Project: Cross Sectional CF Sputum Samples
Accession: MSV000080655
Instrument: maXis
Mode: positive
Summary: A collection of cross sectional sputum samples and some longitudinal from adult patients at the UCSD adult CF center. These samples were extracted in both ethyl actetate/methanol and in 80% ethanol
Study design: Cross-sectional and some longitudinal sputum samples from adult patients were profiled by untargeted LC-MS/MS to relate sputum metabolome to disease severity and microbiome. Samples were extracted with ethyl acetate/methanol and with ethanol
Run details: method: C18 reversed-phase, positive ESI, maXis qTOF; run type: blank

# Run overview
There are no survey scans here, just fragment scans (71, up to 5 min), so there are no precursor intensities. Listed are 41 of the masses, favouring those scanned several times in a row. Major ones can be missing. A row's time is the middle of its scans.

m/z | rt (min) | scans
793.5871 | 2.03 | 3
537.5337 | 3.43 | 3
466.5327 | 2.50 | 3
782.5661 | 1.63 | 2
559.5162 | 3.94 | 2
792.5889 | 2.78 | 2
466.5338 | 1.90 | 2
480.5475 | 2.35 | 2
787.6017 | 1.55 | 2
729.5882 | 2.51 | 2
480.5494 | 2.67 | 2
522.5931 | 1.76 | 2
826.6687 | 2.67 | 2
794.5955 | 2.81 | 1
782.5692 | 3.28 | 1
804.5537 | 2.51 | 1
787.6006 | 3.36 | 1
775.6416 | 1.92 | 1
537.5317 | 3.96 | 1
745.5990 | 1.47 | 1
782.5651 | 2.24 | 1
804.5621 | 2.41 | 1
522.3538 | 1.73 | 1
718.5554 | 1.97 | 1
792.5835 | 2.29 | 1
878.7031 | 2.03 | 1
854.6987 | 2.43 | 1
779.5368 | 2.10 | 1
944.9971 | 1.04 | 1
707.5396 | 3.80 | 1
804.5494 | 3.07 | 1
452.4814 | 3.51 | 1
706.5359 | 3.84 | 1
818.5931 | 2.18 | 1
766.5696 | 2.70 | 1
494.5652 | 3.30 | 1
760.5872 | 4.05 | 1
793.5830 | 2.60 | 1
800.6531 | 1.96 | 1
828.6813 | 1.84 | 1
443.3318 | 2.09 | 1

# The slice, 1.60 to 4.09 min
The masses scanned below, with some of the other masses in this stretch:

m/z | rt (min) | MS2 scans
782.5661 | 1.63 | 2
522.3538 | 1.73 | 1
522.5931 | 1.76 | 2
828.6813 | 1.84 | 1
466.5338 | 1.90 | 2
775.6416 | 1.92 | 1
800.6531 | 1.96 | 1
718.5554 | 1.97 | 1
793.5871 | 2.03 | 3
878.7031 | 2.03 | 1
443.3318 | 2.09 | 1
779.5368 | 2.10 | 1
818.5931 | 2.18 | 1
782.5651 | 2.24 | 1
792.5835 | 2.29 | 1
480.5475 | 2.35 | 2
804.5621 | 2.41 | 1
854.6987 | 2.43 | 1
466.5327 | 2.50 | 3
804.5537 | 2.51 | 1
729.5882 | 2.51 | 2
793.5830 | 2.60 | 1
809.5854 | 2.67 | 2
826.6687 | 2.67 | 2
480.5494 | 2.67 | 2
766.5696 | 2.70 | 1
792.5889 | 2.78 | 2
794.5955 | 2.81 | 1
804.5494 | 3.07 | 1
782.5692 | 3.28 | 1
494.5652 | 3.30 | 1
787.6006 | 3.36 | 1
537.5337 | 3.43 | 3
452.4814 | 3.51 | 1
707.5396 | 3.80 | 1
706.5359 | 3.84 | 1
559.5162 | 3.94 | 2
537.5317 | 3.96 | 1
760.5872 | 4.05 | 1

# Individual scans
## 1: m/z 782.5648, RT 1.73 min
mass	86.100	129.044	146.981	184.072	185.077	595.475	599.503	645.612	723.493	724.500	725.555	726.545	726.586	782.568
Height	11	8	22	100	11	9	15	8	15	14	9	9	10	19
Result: Tentative composition C42H82NNaO8P+. Class: Glycerophospholipids.
Peak formulas, by exact mass: 595.475 C39H63O4+; 645.612 C41H82NaO3+; 723.493 C39H73NaO8P+; 782.568 precursor

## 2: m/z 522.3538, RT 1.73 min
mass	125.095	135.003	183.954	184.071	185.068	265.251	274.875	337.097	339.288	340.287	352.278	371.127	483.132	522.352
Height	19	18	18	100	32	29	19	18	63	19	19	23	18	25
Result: Tentative composition C26H53NO7P+.

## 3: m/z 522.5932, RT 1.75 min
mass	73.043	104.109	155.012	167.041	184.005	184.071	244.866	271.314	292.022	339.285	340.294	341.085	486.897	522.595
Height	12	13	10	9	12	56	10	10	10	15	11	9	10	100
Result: Formula: undetermined. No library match.

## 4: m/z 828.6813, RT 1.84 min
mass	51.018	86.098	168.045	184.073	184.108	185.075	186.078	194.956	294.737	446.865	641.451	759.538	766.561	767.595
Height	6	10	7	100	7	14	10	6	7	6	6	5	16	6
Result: Likely the lipid PC O-40:2 (C48H94NO7P, [M+H]+).
Peak formulas, by exact mass: 168.045 C11H6NO+

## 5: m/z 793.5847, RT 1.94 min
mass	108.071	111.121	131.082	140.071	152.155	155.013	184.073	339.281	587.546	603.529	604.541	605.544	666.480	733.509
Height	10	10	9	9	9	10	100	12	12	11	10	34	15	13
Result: Likely the lipid SM 40:6;O3 (C45H81N2O7P, [M+H]+).
Peak formulas, by exact mass: 131.082 C5H11N2O2+; 140.071 C7H10NO2+; 666.480 C42H67O4P+•; 733.509 C42H72NO7P+•

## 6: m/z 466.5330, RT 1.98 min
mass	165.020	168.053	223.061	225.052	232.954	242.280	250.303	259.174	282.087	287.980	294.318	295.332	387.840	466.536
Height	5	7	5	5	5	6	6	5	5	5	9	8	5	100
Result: Tentative composition C32H68N+.

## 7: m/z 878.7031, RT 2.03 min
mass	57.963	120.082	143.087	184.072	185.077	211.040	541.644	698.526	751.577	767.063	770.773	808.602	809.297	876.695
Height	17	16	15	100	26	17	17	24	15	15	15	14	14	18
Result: ether phosphatidylcholine; PC O-44:5; C52H96NO7P; [M+H]+. Sum composition; the individual chains are not resolved.
Peak formulas, by exact mass: 211.040 C13H7O3+; 698.526 C40H75O7P+•

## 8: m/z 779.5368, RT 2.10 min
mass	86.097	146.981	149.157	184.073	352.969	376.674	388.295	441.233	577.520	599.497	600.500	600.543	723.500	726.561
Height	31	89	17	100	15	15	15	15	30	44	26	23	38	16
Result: Formula: undetermined. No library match.

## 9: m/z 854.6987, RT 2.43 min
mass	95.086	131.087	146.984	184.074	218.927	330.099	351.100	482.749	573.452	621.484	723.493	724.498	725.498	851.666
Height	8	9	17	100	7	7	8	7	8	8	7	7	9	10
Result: A weak lead: PC O-42:3, C50H96NO7P, [M+H]+.
Peak formulas, by exact mass: 95.086 C7H11+; 621.484 C34H70O7P+

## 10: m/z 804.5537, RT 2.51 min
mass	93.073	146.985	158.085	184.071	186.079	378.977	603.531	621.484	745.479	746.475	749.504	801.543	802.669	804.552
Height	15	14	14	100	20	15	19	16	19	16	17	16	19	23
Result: Tentative composition C46H79NO8P+.

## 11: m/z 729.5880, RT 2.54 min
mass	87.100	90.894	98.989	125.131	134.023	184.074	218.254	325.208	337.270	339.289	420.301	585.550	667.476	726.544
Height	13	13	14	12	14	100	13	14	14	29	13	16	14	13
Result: Fragments are those of a sphingomyelin. Mass fits SM 36:2;O2, C41H81N2O6P, as [M+H]+. Only the total of carbons and double bonds is known.
Peak formulas, by exact mass: 134.023 C7H4NO2+; 339.289 C21H39O3+

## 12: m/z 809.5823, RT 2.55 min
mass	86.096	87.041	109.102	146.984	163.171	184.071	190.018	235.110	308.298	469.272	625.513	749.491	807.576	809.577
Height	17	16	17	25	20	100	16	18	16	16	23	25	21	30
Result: Tentative composition C45H82N2O8P+.

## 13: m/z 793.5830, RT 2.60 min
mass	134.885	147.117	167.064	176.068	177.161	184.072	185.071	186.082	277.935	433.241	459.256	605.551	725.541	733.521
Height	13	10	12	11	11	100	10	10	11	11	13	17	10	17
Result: Formula: undetermined. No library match.

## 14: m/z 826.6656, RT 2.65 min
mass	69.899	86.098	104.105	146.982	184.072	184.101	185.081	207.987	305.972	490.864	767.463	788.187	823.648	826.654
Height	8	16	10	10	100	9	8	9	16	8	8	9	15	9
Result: Likely the lipid PC O-40:3 (C48H92NO7P, [M+H]+).

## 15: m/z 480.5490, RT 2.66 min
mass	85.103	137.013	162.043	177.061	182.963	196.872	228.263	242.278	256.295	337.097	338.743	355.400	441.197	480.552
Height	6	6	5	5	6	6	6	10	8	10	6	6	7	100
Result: Tentative composition C33H70N+. A better scan would help confirm this.

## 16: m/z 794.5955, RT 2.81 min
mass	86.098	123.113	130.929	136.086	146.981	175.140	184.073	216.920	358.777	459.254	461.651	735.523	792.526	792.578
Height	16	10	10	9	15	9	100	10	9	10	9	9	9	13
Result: A weak lead: PC O-38:6, C46H82NO7P, [M+H]+. What was isolated is the M+2 isotope of that ion.

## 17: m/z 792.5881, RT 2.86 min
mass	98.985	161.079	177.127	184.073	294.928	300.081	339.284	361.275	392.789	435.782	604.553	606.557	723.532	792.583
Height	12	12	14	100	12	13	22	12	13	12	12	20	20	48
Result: Likely the lipid PC O-38:6 (C46H82NO7P, [M+H]+).

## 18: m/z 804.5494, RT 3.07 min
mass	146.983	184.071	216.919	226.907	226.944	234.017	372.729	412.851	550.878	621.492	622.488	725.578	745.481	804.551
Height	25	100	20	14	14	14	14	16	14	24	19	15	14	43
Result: Tentative composition C46H79NO8P+. A better scan would help confirm this.

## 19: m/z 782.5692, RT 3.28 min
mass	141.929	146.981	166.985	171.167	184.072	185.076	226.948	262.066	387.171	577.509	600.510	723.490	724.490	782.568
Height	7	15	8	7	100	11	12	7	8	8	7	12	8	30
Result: Likely the lipid PC 36:4 (C44H80NO8P, [M+H]+).
Peak formulas, by exact mass: 387.171 C22H28O4P+; 724.490 C40H71NO8P+; 782.568 precursor

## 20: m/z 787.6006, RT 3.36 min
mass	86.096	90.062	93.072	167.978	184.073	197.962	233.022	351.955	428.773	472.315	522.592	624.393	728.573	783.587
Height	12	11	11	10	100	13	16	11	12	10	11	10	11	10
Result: Tentative composition C44H85NO8P+. What was isolated is the M+1 isotope of that ion.

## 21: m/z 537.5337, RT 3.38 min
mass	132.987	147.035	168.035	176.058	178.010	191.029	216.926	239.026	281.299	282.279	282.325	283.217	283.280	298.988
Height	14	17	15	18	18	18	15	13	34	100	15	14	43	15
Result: Tentative composition C34H69N2O2+. A better scan would help confirm this. Much of the strong signal is not assigned to this ion.

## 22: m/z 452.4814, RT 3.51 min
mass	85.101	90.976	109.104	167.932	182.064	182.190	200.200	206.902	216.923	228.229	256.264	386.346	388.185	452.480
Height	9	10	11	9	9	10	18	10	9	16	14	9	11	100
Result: Tentative composition C30H62NO+.

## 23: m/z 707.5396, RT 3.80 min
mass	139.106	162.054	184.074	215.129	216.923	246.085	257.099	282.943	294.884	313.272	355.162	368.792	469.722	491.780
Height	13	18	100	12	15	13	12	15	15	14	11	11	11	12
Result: Tentative composition C38H77NO8P+. What was isolated is the M+1 isotope of that ion.

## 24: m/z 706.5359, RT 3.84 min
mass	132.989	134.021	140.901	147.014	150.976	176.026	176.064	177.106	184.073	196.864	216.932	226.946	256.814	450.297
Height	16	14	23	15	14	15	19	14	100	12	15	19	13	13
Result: PC 30:0, C38H76NO8P, [M+H]+; phosphatidylcholine by its class-specific fragments. Sum composition; the individual chains are not resolved.
Peak formulas, by exact mass: 450.297 C22H45NO6P+

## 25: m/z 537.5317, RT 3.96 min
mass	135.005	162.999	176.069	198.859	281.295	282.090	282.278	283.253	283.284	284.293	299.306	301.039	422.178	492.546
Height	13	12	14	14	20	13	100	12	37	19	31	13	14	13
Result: Tentative composition C34H69N2O2+. A better scan would help confirm this. Much of the strong signal is not assigned to this ion.

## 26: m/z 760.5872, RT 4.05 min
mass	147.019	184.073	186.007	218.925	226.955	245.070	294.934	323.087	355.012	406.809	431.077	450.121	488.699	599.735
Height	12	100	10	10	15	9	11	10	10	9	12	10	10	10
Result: Lipid: PC 34:1 (C42H82NO8P, [M+H]+). Only the total of carbons and double bonds is known.

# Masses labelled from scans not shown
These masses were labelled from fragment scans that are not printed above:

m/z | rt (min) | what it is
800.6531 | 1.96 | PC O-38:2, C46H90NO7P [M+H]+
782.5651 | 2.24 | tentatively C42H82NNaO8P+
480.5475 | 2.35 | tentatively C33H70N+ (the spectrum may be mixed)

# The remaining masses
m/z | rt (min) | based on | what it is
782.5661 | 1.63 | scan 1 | tentatively C42H82NNaO8P+
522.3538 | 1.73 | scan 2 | tentatively C26H53NO7P+
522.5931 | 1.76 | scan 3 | not assigned
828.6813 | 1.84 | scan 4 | likely PC O-40:2, C48H94NO7P [M+H]+
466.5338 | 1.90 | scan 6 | tentatively C32H68N+
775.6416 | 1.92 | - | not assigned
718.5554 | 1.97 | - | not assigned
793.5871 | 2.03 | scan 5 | likely SM 40:6;O3, C45H81N2O7P [M+H]+
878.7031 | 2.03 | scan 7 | PC O-44:5, C52H96NO7P [M+H]+
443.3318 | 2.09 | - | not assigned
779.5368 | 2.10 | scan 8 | not assigned
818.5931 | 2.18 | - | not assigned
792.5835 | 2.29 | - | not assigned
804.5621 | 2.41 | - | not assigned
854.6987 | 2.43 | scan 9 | tentatively PC O-42:3, C50H96NO7P [M+H]+
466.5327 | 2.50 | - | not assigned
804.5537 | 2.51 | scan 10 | tentatively C46H79NO8P+
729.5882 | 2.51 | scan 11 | SM 36:2;O2, C41H81N2O6P [M+H]+
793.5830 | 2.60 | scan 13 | not assigned
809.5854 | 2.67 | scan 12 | tentatively C45H82N2O8P+
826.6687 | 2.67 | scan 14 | likely PC O-40:3, C48H92NO7P [M+H]+
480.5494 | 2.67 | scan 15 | tentatively C33H70N+
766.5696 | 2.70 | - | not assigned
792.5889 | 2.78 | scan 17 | likely PC O-38:6, C46H82NO7P [M+H]+
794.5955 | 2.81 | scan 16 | perhaps an isotope peak of C46H83NO7P+
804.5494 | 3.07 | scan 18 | tentatively C46H79NO8P+
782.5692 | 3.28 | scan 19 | likely PC 36:4, C44H80NO8P [M+H]+
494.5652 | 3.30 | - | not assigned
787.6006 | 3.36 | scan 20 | perhaps an isotope peak of C44H85NO8P+
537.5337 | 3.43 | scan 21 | tentatively C34H69N2O2+ (the spectrum may be mixed)
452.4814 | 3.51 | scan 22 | tentatively C30H62NO+
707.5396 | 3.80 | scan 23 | perhaps an isotope peak of C38H77NO8P+
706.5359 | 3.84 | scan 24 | PC 30:0, C38H76NO8P [M+H]+
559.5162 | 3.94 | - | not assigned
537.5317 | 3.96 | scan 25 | tentatively C34H69N2O2+ (the spectrum may be mixed)
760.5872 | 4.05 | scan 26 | PC 34:1, C42H82NO8P [M+H]+